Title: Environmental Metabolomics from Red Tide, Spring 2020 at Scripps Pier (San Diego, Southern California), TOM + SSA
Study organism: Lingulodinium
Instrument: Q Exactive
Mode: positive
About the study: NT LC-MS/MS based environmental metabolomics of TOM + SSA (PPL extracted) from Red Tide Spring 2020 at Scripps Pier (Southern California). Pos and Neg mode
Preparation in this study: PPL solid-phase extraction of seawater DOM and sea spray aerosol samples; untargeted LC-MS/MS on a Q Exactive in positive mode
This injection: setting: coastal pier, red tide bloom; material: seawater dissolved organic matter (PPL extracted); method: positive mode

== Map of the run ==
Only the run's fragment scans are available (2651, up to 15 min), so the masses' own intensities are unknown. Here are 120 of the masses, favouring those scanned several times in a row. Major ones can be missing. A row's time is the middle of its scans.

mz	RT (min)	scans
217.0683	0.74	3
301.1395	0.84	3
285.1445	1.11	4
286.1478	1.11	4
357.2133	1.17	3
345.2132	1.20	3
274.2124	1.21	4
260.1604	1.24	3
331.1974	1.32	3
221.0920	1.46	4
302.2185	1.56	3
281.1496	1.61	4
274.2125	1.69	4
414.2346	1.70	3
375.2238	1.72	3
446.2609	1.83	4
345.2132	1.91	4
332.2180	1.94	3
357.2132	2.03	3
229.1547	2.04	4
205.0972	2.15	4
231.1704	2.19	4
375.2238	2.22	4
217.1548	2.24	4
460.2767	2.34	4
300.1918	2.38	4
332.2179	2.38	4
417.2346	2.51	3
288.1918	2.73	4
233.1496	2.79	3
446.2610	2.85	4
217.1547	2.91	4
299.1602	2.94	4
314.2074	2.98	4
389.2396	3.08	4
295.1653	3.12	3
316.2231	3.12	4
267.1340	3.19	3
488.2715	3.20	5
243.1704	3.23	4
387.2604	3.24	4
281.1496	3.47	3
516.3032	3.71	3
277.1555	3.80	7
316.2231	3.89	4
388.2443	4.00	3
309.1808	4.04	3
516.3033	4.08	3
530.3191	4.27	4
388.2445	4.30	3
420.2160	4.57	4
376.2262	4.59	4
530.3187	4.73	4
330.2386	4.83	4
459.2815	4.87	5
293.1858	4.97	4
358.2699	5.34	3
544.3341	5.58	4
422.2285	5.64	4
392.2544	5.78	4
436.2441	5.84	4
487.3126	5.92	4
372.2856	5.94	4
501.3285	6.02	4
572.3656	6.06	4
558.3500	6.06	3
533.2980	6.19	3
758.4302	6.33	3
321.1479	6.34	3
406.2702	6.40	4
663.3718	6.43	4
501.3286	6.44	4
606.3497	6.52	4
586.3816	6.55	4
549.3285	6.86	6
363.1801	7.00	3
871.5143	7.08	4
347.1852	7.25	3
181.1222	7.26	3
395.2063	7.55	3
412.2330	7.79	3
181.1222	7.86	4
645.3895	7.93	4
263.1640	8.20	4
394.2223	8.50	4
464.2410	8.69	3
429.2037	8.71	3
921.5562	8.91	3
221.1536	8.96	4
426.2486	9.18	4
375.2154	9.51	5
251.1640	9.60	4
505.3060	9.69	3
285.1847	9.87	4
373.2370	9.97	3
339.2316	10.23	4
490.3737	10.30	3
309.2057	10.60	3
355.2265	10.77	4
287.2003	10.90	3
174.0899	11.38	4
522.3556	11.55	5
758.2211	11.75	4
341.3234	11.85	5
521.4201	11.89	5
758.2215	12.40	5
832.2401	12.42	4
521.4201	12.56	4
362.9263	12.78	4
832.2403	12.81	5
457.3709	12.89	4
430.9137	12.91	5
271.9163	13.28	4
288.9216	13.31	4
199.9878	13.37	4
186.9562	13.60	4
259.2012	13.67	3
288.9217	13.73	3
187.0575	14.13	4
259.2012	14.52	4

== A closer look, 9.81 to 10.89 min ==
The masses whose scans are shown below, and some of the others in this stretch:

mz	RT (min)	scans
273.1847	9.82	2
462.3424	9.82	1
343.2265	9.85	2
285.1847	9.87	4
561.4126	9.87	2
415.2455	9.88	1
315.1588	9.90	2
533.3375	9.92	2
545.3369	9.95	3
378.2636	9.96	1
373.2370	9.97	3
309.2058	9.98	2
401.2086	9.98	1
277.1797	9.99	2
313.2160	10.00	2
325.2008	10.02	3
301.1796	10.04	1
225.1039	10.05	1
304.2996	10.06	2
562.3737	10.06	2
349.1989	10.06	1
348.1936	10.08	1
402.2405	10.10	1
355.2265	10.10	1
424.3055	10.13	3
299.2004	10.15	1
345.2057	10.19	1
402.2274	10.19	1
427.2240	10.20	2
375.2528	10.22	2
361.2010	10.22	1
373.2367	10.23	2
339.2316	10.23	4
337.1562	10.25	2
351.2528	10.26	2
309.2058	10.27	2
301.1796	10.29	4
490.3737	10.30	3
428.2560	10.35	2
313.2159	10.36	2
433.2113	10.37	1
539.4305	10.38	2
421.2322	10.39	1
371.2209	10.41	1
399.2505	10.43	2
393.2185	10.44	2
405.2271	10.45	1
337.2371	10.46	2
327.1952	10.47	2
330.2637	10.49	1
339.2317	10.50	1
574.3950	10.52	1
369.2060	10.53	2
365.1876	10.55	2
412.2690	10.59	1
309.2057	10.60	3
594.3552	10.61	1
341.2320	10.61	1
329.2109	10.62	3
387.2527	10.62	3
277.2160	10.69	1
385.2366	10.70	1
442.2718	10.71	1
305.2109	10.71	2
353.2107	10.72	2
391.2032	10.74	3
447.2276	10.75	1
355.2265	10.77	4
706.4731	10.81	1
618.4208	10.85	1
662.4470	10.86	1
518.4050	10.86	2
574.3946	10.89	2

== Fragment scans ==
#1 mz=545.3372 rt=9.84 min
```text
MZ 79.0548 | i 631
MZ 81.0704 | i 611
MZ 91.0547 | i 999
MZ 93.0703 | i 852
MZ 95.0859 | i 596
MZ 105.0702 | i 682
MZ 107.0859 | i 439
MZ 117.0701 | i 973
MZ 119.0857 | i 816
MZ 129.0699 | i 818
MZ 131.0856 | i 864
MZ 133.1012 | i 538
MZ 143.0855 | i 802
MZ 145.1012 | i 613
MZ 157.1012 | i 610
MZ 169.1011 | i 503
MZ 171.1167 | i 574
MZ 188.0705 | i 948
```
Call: Best ion formula, uncertain: C34H45N2O4+.
Peak assignments:
- 188.0705: C11H10NO2+
- 171.1167: C13H15+
- 169.1011: C13H13+
- 157.1012: C12H13+
- 145.1012: C11H13+
- 143.0855: C11H11+
- 133.1012: C10H13+
- 131.0856: C10H11+
- 129.0699: C10H9+
- 119.0857: C9H11+
- 117.0701: C9H9+
- 107.0859: C8H11+
- 105.0702: C8H9+
- 95.0859: C7H11+
- 93.0703: C7H9+
- 91.0547: C7H7+
- 81.0704: C6H9+
- 79.0548: C6H7+

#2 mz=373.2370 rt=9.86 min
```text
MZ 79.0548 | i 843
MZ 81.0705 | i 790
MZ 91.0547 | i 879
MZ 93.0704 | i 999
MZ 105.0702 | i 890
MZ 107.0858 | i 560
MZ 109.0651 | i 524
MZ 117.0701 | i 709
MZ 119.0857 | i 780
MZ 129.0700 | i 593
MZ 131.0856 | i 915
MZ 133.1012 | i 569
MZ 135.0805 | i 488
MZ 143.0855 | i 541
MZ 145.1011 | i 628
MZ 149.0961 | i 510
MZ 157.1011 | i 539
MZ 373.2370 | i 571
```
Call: Formula C23H32O4, ion [M+H]+. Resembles Prorenoate (CC12CCC(=O)C=C1C1CC1C1C2CCC2(C)C1CCC2(O)CCC(=O)O) but not peak for peak; possibly an isomer.
Peak assignments:
- 373.2370: C23H33O4+ precursor
- 157.1011: C12H13+
- 149.0961: C10H13O+
- 145.1011: C11H13+
- 143.0855: C11H11+
- 135.0805: C9H11O+
- 133.1012: C10H13+
- 131.0856: C10H11+
- 129.0700: C10H9+
- 119.0857: C9H11+
- 117.0701: C9H9+
- 109.0651: C7H9O+
- 107.0858: C8H11+
- 105.0702: C8H9+
- 93.0704: C7H9+
- 91.0547: C7H7+
- 81.0705: C6H9+
- 79.0548: C6H7+

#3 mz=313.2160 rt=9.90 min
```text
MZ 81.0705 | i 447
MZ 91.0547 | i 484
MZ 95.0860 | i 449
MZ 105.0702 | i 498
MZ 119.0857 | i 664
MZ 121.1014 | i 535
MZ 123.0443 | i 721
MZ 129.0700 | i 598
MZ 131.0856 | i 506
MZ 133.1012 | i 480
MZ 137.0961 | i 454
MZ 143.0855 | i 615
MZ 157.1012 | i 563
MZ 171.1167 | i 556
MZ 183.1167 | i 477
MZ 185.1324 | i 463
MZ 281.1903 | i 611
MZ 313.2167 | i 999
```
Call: The ion is C21H29O2+.
Peak assignments:
- 313.2167: C21H29O2+ precursor
- 281.1903: C20H25O+ loss of CH4O
- 185.1324: C14H17+
- 183.1167: C14H15+
- 171.1167: C13H15+
- 157.1012: C12H13+
- 143.0855: C11H11+
- 137.0961: C9H13O+
- 133.1012: C10H13+
- 131.0856: C10H11+
- 129.0700: C10H9+
- 123.0443: C7H7O2+
- 121.1014: C9H13+
- 119.0857: C9H11+
- 105.0702: C8H9+
- 95.0860: C7H11+
- 91.0547: C7H7+
- 81.0705: C6H9+

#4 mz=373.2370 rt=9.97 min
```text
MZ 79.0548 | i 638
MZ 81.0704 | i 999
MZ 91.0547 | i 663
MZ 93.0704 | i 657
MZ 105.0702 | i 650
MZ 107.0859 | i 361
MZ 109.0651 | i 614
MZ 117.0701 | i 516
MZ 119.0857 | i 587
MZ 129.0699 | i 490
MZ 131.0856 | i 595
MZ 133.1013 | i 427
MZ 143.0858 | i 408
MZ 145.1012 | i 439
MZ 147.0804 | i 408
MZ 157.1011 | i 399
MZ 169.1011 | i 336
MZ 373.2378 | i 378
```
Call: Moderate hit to Prorenoate, C1CC(O)(CCC(=O)O)C2(C)CCC3C(C4CC4C4=CC(=O)CCC43C)C12; C23H32O4 as [M+H]+. The formula is firmer than the structure.
Peak assignments:
- 373.2378: C23H33O4+ precursor
- 169.1011: C13H13+
- 157.1011: C12H13+
- 145.1012: C11H13+
- 143.0858: C11H11+
- 133.1013: C10H13+
- 131.0856: C10H11+
- 129.0699: C10H9+
- 119.0857: C9H11+
- 117.0701: C9H9+
- 109.0651: C7H9O+
- 107.0859: C8H11+
- 105.0702: C8H9+
- 93.0704: C7H9+
- 91.0547: C7H7+
- 81.0704: C6H9+
- 79.0548: C6H7+

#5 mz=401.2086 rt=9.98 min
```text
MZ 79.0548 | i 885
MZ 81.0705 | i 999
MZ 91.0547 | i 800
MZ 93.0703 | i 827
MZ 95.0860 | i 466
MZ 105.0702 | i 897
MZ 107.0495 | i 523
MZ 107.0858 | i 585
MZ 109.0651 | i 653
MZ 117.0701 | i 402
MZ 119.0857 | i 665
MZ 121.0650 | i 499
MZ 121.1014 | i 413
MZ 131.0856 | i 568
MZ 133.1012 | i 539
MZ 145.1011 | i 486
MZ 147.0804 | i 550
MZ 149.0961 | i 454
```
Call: Low-mass fragments fit 149.0961 C10H13O+, 145.1011 C11H13+, 133.1012 C10H13+, 131.0856 C10H11+, 121.1014 C9H13+, 121.0650 C8H9O+, 119.0857 C9H11+, 117.0701 C9H9+, 109.0651 C7H9O+, 107.0858 C8H11+, 107.0495 C7H7O+, 105.0702 C8H9+, 95.0860 C7H11+, 93.0703 C7H9+, 91.0547 C7H7+. Often a marker: 91.0547 (benzyl or tropylium); isomers are possible.

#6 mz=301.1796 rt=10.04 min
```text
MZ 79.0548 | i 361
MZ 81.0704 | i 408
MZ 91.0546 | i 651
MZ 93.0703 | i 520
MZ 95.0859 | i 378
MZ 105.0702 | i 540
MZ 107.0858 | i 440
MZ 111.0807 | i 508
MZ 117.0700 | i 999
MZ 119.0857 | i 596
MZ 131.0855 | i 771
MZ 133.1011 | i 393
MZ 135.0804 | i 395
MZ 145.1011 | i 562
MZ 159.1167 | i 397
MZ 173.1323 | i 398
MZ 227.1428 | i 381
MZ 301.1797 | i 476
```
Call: The ion is C19H25O3+.
Peak assignments:
- 301.1797: C19H25O3+ precursor
- 227.1428: C16H19O+ loss of C3H6O2
- 173.1323: C13H17+
- 159.1167: C12H15+
- 145.1011: C11H13+
- 135.0804: C9H11O+
- 133.1011: C10H13+
- 131.0855: C10H11+
- 119.0857: C9H11+
- 117.0700: C9H9+
- 111.0807: C7H11O+
- 107.0858: C8H11+
- 105.0702: C8H9+
- 95.0859: C7H11+
- 93.0703: C7H9+
- 91.0546: C7H7+
- 81.0704: C6H9+
- 79.0548: C6H7+

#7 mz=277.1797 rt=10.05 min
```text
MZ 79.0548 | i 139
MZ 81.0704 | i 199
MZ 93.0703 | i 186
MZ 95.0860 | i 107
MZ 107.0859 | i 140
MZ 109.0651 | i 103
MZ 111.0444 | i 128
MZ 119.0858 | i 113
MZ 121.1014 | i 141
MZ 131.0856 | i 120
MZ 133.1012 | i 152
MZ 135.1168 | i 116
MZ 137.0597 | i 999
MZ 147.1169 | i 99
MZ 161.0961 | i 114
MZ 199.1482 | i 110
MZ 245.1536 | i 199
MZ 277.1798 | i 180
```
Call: The ion is C17H25O3+.
Peak assignments:
- 277.1798: C17H25O3+ precursor
- 245.1536: C16H21O2+ loss of CH4O
- 199.1482: C15H19+ loss of C2H6O3
- 161.0961: C11H13O+
- 147.1169: C11H15+
- 137.0597: C8H9O2+
- 135.1168: C10H15+
- 133.1012: C10H13+
- 131.0856: C10H11+
- 121.1014: C9H13+
- 119.0858: C9H11+
- 111.0444: C6H7O2+
- 109.0651: C7H9O+
- 107.0859: C8H11+
- 95.0860: C7H11+
- 93.0703: C7H9+
- 81.0704: C6H9+
- 79.0548: C6H7+

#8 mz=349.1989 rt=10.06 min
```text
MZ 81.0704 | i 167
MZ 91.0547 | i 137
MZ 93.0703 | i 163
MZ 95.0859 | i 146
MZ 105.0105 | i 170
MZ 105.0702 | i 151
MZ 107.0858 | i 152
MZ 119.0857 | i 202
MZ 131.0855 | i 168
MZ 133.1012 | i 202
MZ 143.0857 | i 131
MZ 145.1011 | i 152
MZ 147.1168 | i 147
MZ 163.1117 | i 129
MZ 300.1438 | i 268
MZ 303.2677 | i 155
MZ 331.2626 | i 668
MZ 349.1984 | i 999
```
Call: Best ion formula, uncertain: C18H30NaO5+. This ion alone may not settle the call.
Peak assignments:
- 349.1984: C18H30NaO5+ precursor
- 163.1117: C11H15O+
- 147.1168: C11H15+
- 145.1011: C11H13+
- 143.0857: C11H11+
- 133.1012: C10H13+
- 131.0855: C10H11+
- 119.0857: C9H11+
- 107.0858: C8H11+
- 105.0702: C8H9+
- 95.0859: C7H11+
- 93.0703: C7H9+
- 91.0547: C7H7+
- 81.0704: C6H9+

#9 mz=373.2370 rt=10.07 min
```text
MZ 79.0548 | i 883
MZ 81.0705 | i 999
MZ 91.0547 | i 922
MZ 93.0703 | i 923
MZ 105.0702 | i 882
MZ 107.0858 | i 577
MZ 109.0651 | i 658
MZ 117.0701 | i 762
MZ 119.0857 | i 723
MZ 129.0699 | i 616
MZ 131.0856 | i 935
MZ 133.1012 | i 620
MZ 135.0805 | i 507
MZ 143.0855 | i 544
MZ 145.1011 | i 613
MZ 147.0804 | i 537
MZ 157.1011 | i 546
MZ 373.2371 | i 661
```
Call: [M+H]+ of C23H32O4. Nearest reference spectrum Prorenoate, CC12CCC(=O)C=C1C1CC1C1C2CCC2(C)C1CCC2(O)CCC(=O)O; the fit is partial, so an isomer is as likely.
Peak assignments:
- 373.2371: C23H33O4+ precursor
- 157.1011: C12H13+
- 145.1011: C11H13+
- 143.0855: C11H11+
- 135.0805: C9H11O+
- 133.1012: C10H13+
- 131.0856: C10H11+
- 129.0699: C10H9+
- 119.0857: C9H11+
- 117.0701: C9H9+
- 109.0651: C7H9O+
- 107.0858: C8H11+
- 105.0702: C8H9+
- 93.0703: C7H9+
- 91.0547: C7H7+
- 81.0705: C6H9+
- 79.0548: C6H7+

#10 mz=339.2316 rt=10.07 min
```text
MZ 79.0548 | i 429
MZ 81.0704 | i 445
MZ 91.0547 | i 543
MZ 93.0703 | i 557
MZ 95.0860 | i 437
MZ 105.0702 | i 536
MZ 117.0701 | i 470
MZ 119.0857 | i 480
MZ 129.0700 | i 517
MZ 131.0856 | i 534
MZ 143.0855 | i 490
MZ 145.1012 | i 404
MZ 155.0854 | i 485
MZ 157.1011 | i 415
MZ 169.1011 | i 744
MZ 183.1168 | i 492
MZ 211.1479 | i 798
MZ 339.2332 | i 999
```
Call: The ion is C23H31O2+.
Peak assignments:
- 339.2332: C23H31O2+ precursor
- 211.1479: C16H19+
- 183.1168: C14H15+
- 169.1011: C13H13+
- 157.1011: C12H13+
- 155.0854: C12H11+
- 145.1012: C11H13+
- 143.0855: C11H11+
- 131.0856: C10H11+
- 129.0700: C10H9+
- 119.0857: C9H11+
- 117.0701: C9H9+
- 105.0702: C8H9+
- 95.0860: C7H11+
- 93.0703: C7H9+
- 91.0547: C7H7+
- 81.0704: C6H9+
- 79.0548: C6H7+

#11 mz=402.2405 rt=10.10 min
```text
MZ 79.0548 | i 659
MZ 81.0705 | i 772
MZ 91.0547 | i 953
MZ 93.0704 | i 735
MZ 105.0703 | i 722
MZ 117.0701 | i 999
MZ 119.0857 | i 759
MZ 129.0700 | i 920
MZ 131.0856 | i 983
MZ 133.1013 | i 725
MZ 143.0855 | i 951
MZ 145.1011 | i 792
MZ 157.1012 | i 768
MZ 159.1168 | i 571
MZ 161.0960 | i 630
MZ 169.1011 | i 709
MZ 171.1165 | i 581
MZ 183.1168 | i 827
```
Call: Best ion formula, uncertain: C21H37ClNO4+.
Peak assignments:
- 183.1168: C14H15+
- 171.1165: C13H15+
- 169.1011: C13H13+
- 161.0960: C11H13O+
- 159.1168: C12H15+
- 157.1012: C12H13+
- 145.1011: C11H13+
- 143.0855: C11H11+
- 133.1013: C10H13+
- 131.0856: C10H11+
- 129.0700: C10H9+
- 119.0857: C9H11+
- 117.0701: C9H9+
- 105.0703: C8H9+
- 93.0704: C7H9+
- 91.0547: C7H7+
- 81.0705: C6H9+
- 79.0548: C6H7+

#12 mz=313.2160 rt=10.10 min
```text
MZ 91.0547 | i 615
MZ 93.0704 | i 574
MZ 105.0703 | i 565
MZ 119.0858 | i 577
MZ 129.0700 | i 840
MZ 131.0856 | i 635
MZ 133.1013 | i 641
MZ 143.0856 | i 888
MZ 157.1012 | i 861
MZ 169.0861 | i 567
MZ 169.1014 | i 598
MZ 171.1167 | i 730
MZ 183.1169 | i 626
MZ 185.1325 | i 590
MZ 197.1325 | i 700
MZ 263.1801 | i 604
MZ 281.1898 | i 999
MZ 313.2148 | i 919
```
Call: The ion is C21H29O2+.
Peak assignments:
- 313.2148: C21H29O2+ precursor
- 281.1898: C20H25O+ loss of CH4O
- 263.1801: C20H23+
- 197.1325: C15H17+
- 185.1325: C14H17+
- 183.1169: C14H15+
- 171.1167: C13H15+
- 169.1014: C13H13+
- 157.1012: C12H13+
- 143.0856: C11H11+
- 133.1013: C10H13+
- 131.0856: C10H11+
- 129.0700: C10H9+
- 119.0858: C9H11+
- 105.0703: C8H9+
- 93.0704: C7H9+
- 91.0547: C7H7+

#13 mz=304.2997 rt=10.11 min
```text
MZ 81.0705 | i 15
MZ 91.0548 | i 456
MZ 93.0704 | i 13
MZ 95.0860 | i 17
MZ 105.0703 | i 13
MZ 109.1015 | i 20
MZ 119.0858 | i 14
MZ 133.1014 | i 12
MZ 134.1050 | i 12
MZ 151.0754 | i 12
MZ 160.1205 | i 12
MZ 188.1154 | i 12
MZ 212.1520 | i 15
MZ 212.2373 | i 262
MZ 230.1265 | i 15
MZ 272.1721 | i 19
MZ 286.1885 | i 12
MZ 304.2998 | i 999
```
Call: Benzododecinium, CCCCCCCCCCCC[N+](C)(C)Cc1ccccc1 or a close isomer (C21H38N, [M]+).
Peak assignments:
- 304.2998: C21H38N+ precursor
- 212.2373: C14H30N+ loss of C7H8
- 109.1015: C8H13+
- 91.0548: C7H7+

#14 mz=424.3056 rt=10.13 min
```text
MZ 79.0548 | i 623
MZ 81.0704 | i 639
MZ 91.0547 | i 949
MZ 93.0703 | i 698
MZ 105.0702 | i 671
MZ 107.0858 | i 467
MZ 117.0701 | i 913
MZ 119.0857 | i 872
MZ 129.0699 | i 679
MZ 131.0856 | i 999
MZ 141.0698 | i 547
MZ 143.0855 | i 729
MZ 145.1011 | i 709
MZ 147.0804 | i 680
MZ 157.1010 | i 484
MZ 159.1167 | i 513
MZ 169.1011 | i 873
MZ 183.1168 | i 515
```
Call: Likely formula C24H38O5 ([M+NH4]+, ion C24H42NO5+).
Peak assignments:
- 183.1168: C14H15+
- 169.1011: C13H13+
- 159.1167: C12H15+
- 157.1010: C12H13+
- 147.0804: C10H11O+
- 145.1011: C11H13+
- 143.0855: C11H11+
- 141.0698: C11H9+
- 131.0856: C10H11+
- 129.0699: C10H9+
- 119.0857: C9H11+
- 117.0701: C9H9+
- 107.0858: C8H11+
- 105.0702: C8H9+
- 93.0703: C7H9+
- 91.0547: C7H7+
- 81.0704: C6H9+
- 79.0548: C6H7+

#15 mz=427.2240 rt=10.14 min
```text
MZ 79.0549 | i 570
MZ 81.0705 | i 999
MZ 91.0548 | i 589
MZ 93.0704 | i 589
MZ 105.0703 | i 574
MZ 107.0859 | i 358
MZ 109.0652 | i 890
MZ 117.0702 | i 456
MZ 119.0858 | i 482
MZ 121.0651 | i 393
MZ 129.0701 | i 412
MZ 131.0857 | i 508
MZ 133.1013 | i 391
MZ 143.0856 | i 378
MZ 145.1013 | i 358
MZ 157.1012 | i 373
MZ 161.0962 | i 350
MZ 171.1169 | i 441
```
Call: Low-mass fragments fit 171.1169 C13H15+, 157.1012 C12H13+, 145.1013 C11H13+, 143.0856 C11H11+, 133.1013 C10H13+, 131.0857 C10H11+, 129.0701 C10H9+, 121.0651 C8H9O+, 119.0858 C9H11+, 117.0702 C9H9+, 109.0652 C7H9O+, 107.0859 C8H11+, 105.0703 C8H9+, 93.0704 C7H9+, 91.0548 C7H7+. Often a marker: 91.0548 (benzyl or tropylium); isomers are possible.

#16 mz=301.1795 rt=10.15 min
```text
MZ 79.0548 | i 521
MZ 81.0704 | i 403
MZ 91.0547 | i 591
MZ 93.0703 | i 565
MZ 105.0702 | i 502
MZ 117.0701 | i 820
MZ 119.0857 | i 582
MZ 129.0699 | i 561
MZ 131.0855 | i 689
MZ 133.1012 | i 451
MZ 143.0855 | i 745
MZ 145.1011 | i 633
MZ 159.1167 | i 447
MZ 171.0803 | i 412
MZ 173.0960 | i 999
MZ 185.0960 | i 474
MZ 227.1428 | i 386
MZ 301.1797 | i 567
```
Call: The ion is C19H25O3+.
Peak assignments:
- 301.1797: C19H25O3+ precursor
- 227.1428: C16H19O+ loss of C3H6O2
- 185.0960: C13H13O+
- 173.0960: C12H13O+
- 171.0803: C12H11O+
- 159.1167: C12H15+
- 145.1011: C11H13+
- 143.0855: C11H11+
- 133.1012: C10H13+
- 131.0855: C10H11+
- 129.0699: C10H9+
- 119.0857: C9H11+
- 117.0701: C9H9+
- 105.0702: C8H9+
- 93.0703: C7H9+
- 91.0547: C7H7+
- 81.0704: C6H9+
- 79.0548: C6H7+

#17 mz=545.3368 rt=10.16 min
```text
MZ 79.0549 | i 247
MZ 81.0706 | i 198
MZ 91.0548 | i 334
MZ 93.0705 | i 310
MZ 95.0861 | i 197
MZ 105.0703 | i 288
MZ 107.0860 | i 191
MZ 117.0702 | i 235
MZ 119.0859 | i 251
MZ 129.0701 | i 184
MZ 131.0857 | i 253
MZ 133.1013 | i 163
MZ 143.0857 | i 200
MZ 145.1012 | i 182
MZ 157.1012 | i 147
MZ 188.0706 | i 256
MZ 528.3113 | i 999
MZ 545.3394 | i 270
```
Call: Best ion formula, uncertain: C34H45N2O4+.
Peak assignments:
- 545.3394: C34H45N2O4+ precursor
- 528.3113: C34H42NO4+ loss of NH3
- 188.0706: C11H10NO2+
- 157.1012: C12H13+
- 145.1012: C11H13+
- 143.0857: C11H11+
- 133.1013: C10H13+
- 131.0857: C10H11+
- 129.0701: C10H9+
- 119.0859: C9H11+
- 117.0702: C9H9+
- 107.0860: C8H11+
- 105.0703: C8H9+
- 95.0861: C7H11+
- 93.0705: C7H9+
- 91.0548: C7H7+
- 81.0706: C6H9+
- 79.0549: C6H7+

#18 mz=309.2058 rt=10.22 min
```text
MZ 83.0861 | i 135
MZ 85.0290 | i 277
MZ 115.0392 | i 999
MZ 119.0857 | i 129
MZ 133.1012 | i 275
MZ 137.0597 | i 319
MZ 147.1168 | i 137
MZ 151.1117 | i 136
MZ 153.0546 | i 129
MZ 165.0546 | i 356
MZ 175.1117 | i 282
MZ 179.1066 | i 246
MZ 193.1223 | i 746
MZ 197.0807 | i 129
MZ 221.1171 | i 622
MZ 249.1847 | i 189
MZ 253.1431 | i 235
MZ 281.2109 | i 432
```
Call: The ion is C18H29O4+.
Peak assignments:
- 281.2109: C17H29O3+ loss of CO
- 253.1431: C14H21O4+ loss of C4H8
- 249.1847: C16H25O2+ loss of C2H4O2
- 221.1171: C13H17O3+ loss of C5H12O
- 197.0807: C10H13O4+
- 193.1223: C12H17O2+
- 179.1066: C11H15O2+
- 175.1117: C12H15O+
- 165.0546: C9H9O3+
- 153.0546: C8H9O3+
- 151.1117: C10H15O+
- 147.1168: C11H15+
- 137.0597: C8H9O2+
- 133.1012: C10H13+
- 119.0857: C9H11+
- 115.0392: C5H7O3+
- 85.0290: C4H5O2+
- 83.0861: C6H11+

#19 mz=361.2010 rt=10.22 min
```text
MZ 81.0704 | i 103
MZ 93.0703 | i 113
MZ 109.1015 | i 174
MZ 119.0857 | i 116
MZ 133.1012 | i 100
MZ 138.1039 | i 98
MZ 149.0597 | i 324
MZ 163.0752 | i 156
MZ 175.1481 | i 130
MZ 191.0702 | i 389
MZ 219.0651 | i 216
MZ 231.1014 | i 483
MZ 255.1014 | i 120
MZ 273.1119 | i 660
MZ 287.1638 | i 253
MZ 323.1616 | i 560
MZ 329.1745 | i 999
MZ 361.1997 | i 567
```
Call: The ion is C21H29O5+.
Peak assignments:
- 361.1997: C21H29O5+ precursor
- 329.1745: C20H25O4+ loss of CH4O
- 287.1638: C18H23O3+ loss of C3H6O2
- 273.1119: C16H17O4+ loss of C5H12O
- 231.1014: C14H15O3+
- 219.0651: C12H11O4+
- 191.0702: C11H11O3+
- 175.1481: C13H19+
- 163.0752: C10H11O2+
- 149.0597: C9H9O2+
- 133.1012: C10H13+
- 119.0857: C9H11+
- 109.1015: C8H13+
- 93.0703: C7H9+
- 81.0704: C6H9+

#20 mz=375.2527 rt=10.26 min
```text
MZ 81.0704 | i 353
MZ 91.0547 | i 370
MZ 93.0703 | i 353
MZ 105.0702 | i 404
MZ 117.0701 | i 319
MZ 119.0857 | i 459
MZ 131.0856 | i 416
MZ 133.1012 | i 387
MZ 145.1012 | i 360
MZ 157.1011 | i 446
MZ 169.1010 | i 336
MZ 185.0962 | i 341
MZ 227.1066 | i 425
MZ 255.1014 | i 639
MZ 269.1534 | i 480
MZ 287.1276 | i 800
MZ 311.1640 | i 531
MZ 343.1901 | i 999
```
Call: Likely formula C23H34O4 ([M+H]+, ion C23H35O4+).
Peak assignments:
- 185.0962: C13H13O+
- 169.1010: C13H13+
- 157.1011: C12H13+
- 145.1012: C11H13+
- 133.1012: C10H13+
- 131.0856: C10H11+
- 119.0857: C9H11+
- 117.0701: C9H9+
- 105.0702: C8H9+
- 93.0703: C7H9+
- 91.0547: C7H7+
- 81.0704: C6H9+
Structure candidates for C23H34O4 [M+H]+, most likely first:
- Digitoxigenin, CC12CCC(O)CC1CCC1C2CCC2(C)C(C3=CC(=O)OC3)CCC12O, p=0.32
- Rostafuroxin, CC12CCC(O)CC1CCC1C2CCC2(C)C(O)(c3ccoc3)CCC12O, p=0.16
- other, p=0.52

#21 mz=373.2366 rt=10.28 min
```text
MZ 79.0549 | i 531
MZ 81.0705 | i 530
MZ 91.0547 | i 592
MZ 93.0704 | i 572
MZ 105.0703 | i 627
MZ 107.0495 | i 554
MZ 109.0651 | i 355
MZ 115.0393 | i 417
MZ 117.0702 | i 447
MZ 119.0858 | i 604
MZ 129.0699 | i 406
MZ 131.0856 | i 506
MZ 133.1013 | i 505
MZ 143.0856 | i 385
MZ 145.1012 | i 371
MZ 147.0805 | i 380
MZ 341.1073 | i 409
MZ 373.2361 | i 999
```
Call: Likely formula C23H32O4 ([M+H]+, ion C23H33O4+).
Peak assignments:
- 373.2361: C23H33O4+ precursor
- 147.0805: C10H11O+
- 145.1012: C11H13+
- 143.0856: C11H11+
- 133.1013: C10H13+
- 131.0856: C10H11+
- 129.0699: C10H9+
- 119.0858: C9H11+
- 117.0702: C9H9+
- 115.0393: C5H7O3+
- 109.0651: C7H9O+
- 107.0495: C7H7O+
- 105.0703: C8H9+
- 93.0704: C7H9+
- 91.0547: C7H7+
- 81.0705: C6H9+
- 79.0549: C6H7+
Structure candidates for C23H32O4 [M+H]+, most likely first:
- Prorenoate, CC12CCC(=O)C=C1C1CC1C1C2CCC2(C)C1CCC2(O)CCC(=O)O, p=0.16
- CCC=CCC(O)C=CC=CCC=CC=CC(C=O)CC=CCCOC=O, p=0.06
- other, p=0.78

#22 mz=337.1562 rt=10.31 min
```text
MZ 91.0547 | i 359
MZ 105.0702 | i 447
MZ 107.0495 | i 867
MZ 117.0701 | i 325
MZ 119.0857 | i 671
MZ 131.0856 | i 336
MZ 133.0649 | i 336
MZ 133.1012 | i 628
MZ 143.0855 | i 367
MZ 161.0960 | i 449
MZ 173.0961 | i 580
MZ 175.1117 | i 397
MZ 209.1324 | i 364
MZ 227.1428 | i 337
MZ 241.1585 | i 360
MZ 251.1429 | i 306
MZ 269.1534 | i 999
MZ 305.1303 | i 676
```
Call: Losses from the precursor: CH4O to 305.1303. Low-mass fragments fit 143.0855 C11H11+, 133.1012 C10H13+, 131.0856 C10H11+, 119.0857 C9H11+, 117.0701 C9H9+, 107.0495 C7H7O+, 105.0702 C8H9+, 91.0547 C7H7+. Often a marker: 91.0547 (benzyl or tropylium); isomers are possible. Tentative formulas, best first: C18H26O4P+, score 0.23.

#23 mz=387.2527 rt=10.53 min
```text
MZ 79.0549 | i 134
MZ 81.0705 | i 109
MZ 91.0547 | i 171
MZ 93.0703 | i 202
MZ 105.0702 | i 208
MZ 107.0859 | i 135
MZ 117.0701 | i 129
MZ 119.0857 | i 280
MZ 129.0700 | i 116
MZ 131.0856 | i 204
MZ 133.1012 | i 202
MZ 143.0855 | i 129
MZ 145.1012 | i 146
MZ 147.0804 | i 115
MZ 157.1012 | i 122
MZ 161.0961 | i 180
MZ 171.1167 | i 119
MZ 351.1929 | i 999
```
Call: The ion is C24H35O4+.
Peak assignments:
- 171.1167: C13H15+
- 161.0961: C11H13O+
- 157.1012: C12H13+
- 147.0804: C10H11O+
- 145.1012: C11H13+
- 143.0855: C11H11+
- 133.1012: C10H13+
- 131.0856: C10H11+
- 129.0700: C10H9+
- 119.0857: C9H11+
- 117.0701: C9H9+
- 107.0859: C8H11+
- 105.0702: C8H9+
- 93.0703: C7H9+
- 91.0547: C7H7+
- 81.0705: C6H9+
- 79.0549: C6H7+

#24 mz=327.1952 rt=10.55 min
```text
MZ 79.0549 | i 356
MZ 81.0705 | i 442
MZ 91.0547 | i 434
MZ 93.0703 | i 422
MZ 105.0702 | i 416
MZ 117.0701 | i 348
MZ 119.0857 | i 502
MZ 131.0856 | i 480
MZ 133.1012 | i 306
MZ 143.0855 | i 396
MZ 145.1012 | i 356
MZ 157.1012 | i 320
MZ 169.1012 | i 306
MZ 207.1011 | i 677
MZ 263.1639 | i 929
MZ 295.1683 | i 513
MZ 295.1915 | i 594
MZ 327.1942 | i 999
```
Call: Best ion formula, uncertain: C21H27O3+.
Peak assignments:
- 327.1942: C21H27O3+ precursor
- 263.1639: C16H23O3+ loss of C5H4
- 207.1011: C12H15O3+
- 169.1012: C13H13+
- 157.1012: C12H13+
- 145.1012: C11H13+
- 143.0855: C11H11+
- 133.1012: C10H13+
- 131.0856: C10H11+
- 119.0857: C9H11+
- 117.0701: C9H9+
- 105.0702: C8H9+
- 93.0703: C7H9+
- 91.0547: C7H7+
- 81.0705: C6H9+
- 79.0549: C6H7+

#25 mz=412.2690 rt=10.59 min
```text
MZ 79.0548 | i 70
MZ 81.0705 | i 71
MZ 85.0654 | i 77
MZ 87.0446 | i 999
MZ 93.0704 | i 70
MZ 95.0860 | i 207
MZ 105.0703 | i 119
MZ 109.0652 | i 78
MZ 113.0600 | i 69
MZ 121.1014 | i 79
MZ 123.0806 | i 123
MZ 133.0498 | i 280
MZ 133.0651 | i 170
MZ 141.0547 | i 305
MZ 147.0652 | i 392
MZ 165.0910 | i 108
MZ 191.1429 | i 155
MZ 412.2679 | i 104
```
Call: Likely formula C22H34O6 ([M+NH4]+, ion C22H38NO6+).
Peak assignments:
- 412.2679: C22H38NO6+ precursor
- 191.1429: C13H19O+
- 165.0910: C10H13O2+
- 147.0652: C6H11O4+
- 141.0547: C7H9O3+
- 133.0651: C9H9O+
- 133.0498: C5H9O4+
- 123.0806: C8H11O+
- 121.1014: C9H13+
- 113.0600: C6H9O2+
- 109.0652: C7H9O+
- 105.0703: C8H9+
- 95.0860: C7H11+
- 93.0704: C7H9+
- 87.0446: C4H7O2+
- 85.0654: C5H9O+
- 81.0705: C6H9+
- 79.0548: C6H7+

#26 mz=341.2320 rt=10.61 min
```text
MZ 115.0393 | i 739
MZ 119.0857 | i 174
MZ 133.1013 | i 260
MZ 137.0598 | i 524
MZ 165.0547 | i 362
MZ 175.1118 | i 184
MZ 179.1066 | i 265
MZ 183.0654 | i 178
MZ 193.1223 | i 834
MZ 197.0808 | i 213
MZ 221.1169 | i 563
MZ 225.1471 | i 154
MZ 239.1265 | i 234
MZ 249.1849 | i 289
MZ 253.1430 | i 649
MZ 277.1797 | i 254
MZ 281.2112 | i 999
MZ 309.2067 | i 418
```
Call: Likely formula C19H32O5 ([M+H]+, ion C19H33O5+).
Peak assignments:
- 309.2067: C18H29O4+ loss of CH4O
- 281.2112: C17H29O3+ loss of C2H4O2
- 277.1797: C17H25O3+
- 253.1430: C14H21O4+ loss of C5H12O
- 249.1849: C16H25O2+ loss of C3H8O3
- 197.0808: C10H13O4+
- 193.1223: C12H17O2+
- 183.0654: C9H11O4+
- 179.1066: C11H15O2+
- 175.1118: C12H15O+
- 165.0547: C9H9O3+
- 137.0598: C8H9O2+
- 133.1013: C10H13+
- 119.0857: C9H11+
- 115.0393: C5H7O3+

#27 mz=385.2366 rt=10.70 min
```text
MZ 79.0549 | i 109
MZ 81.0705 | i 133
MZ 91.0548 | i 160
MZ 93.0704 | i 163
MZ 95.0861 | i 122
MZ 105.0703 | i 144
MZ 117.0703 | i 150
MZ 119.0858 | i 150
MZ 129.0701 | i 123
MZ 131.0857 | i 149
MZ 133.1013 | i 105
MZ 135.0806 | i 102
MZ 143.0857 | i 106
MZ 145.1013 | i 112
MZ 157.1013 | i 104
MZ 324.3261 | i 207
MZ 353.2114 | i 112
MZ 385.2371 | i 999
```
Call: The ion is C24H33O4+.
Peak assignments:
- 385.2371: C24H33O4+ precursor
- 353.2114: C23H29O3+ loss of CH4O
- 157.1013: C12H13+
- 145.1013: C11H13+
- 143.0857: C11H11+
- 135.0806: C9H11O+
- 133.1013: C10H13+
- 131.0857: C10H11+
- 129.0701: C10H9+
- 119.0858: C9H11+
- 117.0703: C9H9+
- 105.0703: C8H9+
- 95.0861: C7H11+
- 93.0704: C7H9+
- 91.0548: C7H7+
- 81.0705: C6H9+
- 79.0549: C6H7+
Structure candidates for C24H32O4 [M+H]+, most likely first:
- Etynodiol diacetate, C#CC1(OC(C)=O)CCC2C3CCC4=CC(OC(C)=O)CCC4C3CCC21C, p=0.16
- other, p=0.84

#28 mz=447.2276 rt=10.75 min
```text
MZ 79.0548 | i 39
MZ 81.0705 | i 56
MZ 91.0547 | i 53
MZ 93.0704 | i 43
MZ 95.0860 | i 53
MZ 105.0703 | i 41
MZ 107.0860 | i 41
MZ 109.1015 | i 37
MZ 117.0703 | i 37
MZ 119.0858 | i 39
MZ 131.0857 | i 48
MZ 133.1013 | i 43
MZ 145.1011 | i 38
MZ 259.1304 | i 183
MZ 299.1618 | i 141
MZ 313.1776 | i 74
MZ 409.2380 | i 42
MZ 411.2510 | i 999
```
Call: Losses from the precursor: HCl to 411.2510. Low-mass fragments fit 95.0860 C7H11+, 91.0547 C7H7+.

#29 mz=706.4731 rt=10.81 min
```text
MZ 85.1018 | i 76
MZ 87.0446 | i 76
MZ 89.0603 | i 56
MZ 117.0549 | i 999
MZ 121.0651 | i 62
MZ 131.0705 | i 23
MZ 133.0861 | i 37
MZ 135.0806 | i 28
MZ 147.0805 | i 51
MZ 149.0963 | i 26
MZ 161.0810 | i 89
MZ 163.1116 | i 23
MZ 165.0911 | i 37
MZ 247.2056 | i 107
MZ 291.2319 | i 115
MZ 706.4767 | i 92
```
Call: Tentatively CCCCCCCCCc1ccc(OCCOCCOCCOCCOCCOCCOCCOCCOCCOCC(=O)OC)cc1 (C36H64O12, [M+NH4]+).
Peak assignments:
- 706.4767: C36H68NO12+ precursor
- 291.2319: C19H31O2+
- 247.2056: C17H27O+
- 161.0810: C7H13O4+
- 147.0805: C10H11O+
- 121.0651: C8H9O+
- 117.0549: C5H9O3+
- 89.0603: C4H9O2+
- 87.0446: C4H7O2+
- 85.1018: C6H13+
Structure candidates for C36H64O12 [M+NH4]+, most likely first:
- CCCCCCCCCc1ccc(OCCOCCOCCOCCOCCOCCOCCOCCOCCOCC(=O)OC)cc1, p=0.62
- CCCCCCCCCc1ccc(OCCOCCOCCOCCOCCOCCOCCOCCOCCOCCC(=O)O)cc1, p=0.06
- other, p=0.32

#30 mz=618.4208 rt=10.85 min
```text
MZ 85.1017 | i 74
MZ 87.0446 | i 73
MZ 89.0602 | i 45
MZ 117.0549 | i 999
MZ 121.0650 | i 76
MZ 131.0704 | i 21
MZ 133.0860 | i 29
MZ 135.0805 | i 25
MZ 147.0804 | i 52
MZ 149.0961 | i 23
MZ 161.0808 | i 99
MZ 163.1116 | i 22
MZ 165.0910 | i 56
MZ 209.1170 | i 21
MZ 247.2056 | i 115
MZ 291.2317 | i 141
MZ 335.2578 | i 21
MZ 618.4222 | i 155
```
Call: Tentatively CCCCCCCCCc1ccc(OCCOCCOCCOCCOCCOCCOCCOCC(=O)OC)cc1 or a related isomer (C32H56O10, [M+NH4]+).
Peak assignments:
- 618.4222: C32H60NO10+ precursor
- 291.2317: C19H31O2+
- 247.2056: C17H27O+
- 165.0910: C10H13O2+
- 161.0808: C7H13O4+
- 147.0804: C10H11O+
- 121.0650: C8H9O+
- 117.0549: C5H9O3+
- 89.0602: C4H9O2+
- 87.0446: C4H7O2+
- 85.1017: C6H13+
Structure candidates for C32H56O10 [M+NH4]+, most likely first:
- CCCCCCCCCc1ccc(OCCOCCOCCOCCOCCOCCOCCOCC(=O)OC)cc1, p=0.35
- CCCCCCCCCc1ccc(OCCOCCOCCOCCOCCOCCOCCOCCC(=O)O)cc1, p=0.07
- other, p=0.58

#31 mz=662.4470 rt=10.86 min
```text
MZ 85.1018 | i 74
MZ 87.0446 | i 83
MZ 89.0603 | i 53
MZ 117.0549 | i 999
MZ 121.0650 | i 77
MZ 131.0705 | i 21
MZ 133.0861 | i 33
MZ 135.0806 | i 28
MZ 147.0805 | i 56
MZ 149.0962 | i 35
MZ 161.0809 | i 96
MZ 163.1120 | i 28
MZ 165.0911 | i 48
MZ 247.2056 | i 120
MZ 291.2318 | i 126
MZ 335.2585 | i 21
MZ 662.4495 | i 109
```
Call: Tentatively CCCCCCCCCc1ccc(OCCOCCOCCOCCOCCOCCOCCOCCOCC(=O)OC)cc1 or a related isomer (C34H60O11, [M+NH4]+).
Peak assignments:
- 662.4495: C34H64NO11+ precursor
- 291.2318: C19H31O2+
- 247.2056: C17H27O+
- 165.0911: C10H13O2+
- 161.0809: C7H13O4+
- 147.0805: C10H11O+
- 121.0650: C8H9O+
- 117.0549: C5H9O3+
- 89.0603: C4H9O2+
- 87.0446: C4H7O2+
- 85.1018: C6H13+
Structure candidates for C34H60O11 [M+NH4]+, most likely first:
- CCCCCCCCCc1ccc(OCCOCCOCCOCCOCCOCCOCCOCCOCC(=O)OC)cc1, p=0.40
- CCCCCCCCCc1ccc(OCCOCCOCCOCCOCCOCCOCCOCCOCCC(=O)O)cc1, p=0.05
- CCC(C)(C)CC(C)(C)c1ccc(OCCOCCOCCOCCOCCOCCOCCOCCOCC(=O)OC)cc1 (in silico), p=0.03
- other, p=0.52

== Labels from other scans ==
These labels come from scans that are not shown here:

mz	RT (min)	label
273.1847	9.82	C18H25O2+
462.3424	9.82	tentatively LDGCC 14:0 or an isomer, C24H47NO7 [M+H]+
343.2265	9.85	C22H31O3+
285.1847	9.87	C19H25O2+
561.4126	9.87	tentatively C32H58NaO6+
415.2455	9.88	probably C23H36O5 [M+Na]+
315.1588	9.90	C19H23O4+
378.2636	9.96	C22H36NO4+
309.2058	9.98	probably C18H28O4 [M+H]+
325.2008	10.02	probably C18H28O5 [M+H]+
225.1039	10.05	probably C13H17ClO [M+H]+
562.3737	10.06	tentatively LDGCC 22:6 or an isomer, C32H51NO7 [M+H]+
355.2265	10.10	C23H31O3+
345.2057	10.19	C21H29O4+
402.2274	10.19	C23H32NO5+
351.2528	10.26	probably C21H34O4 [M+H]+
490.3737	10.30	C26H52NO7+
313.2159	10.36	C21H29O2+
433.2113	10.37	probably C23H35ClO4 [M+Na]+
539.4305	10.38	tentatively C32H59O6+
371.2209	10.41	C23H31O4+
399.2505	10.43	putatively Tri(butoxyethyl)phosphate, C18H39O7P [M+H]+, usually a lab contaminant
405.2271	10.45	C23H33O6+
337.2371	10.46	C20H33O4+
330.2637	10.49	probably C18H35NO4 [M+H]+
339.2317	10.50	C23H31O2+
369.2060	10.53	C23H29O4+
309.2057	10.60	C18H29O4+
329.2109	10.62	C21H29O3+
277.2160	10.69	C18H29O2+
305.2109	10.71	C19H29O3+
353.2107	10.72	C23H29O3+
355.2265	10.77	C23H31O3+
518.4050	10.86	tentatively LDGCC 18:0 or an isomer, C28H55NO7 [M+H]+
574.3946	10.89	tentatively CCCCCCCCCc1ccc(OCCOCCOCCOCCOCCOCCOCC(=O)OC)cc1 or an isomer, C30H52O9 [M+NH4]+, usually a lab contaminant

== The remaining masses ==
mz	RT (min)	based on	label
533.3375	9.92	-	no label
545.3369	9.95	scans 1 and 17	tentatively C34H45N2O4+
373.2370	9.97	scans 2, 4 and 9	tentatively Prorenoate or an isomer, C23H32O4 [M+H]+
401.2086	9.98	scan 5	no label
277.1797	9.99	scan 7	C17H25O3+
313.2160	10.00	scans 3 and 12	C21H29O2+
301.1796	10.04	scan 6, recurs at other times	C19H25O3+ (perhaps background, or a peak's tail)
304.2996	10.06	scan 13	Benzododecinium or an isomer, C21H38N [M]+, usually a lab contaminant
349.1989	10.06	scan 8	tentatively C18H30NaO5+
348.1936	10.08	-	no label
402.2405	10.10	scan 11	tentatively C21H37ClNO4+
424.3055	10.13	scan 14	probably C24H38O5 [M+NH4]+
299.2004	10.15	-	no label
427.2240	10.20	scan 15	no label
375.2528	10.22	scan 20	probably C23H34O4 [M+H]+
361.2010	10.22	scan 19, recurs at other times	C21H29O5+ (perhaps background, or a peak's tail)
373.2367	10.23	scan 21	probably C23H32O4 [M+H]+
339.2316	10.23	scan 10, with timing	probably [M+H-2H2O]+ of the molecule that gives 375.2528 (C23H34O4)
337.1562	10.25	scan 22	no label
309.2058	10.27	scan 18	C18H29O4+
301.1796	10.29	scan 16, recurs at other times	C19H25O3+ (perhaps background, or a peak's tail)
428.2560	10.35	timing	probably [M+NH4]+ of the molecule that gives 433.2113 (C23H35ClO4)
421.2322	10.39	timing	probably [M+Na]+ of the molecule that gives 399.2505 (putatively Tri(butoxyethyl)phosphate), usually a lab contaminant
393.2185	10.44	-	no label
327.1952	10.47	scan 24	tentatively C21H27O3+
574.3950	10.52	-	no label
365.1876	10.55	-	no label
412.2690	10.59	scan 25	probably C22H34O6 [M+NH4]+
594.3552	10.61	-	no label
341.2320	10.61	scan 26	probably C19H32O5 [M+H]+
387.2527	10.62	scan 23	C24H35O4+
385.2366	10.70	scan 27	C24H33O4+
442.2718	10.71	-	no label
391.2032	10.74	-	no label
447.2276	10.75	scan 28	no label
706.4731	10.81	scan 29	tentatively CCCCCCCCCc1ccc(OCCOCCOCCOCCOCCOCCOCCOCCOCCOCC(=O)OC)cc1, C36H64O12 [M+NH4]+, usually a lab contaminant
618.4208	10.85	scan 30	tentatively CCCCCCCCCc1ccc(OCCOCCOCCOCCOCCOCCOCCOCC(=O)OC)cc1 or an isomer, C32H56O10 [M+NH4]+, usually a lab contaminant
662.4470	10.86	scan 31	tentatively CCCCCCCCCc1ccc(OCCOCCOCCOCCOCCOCCOCCOCCOCC(=O)OC)cc1 or an isomer, C34H60O11 [M+NH4]+, usually a lab contaminant

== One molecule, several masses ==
- At 10.22 min, 2 masses probably come from one molecule, C23H34O4: 375.2528 [M+H]+ and 339.2316 [M+H-2H2O]+.
- At 10.37 min, 2 masses probably come from one molecule, C23H35ClO4: 433.2113 [M+Na]+ and 428.2560 [M+NH4]+.
- At 10.43 min, 2 masses probably come from one molecule, putatively Tri(butoxyethyl)phosphate (C18H39O7P), usually a lab contaminant: 399.2505 [M+H]+ and 421.2322 [M+Na]+.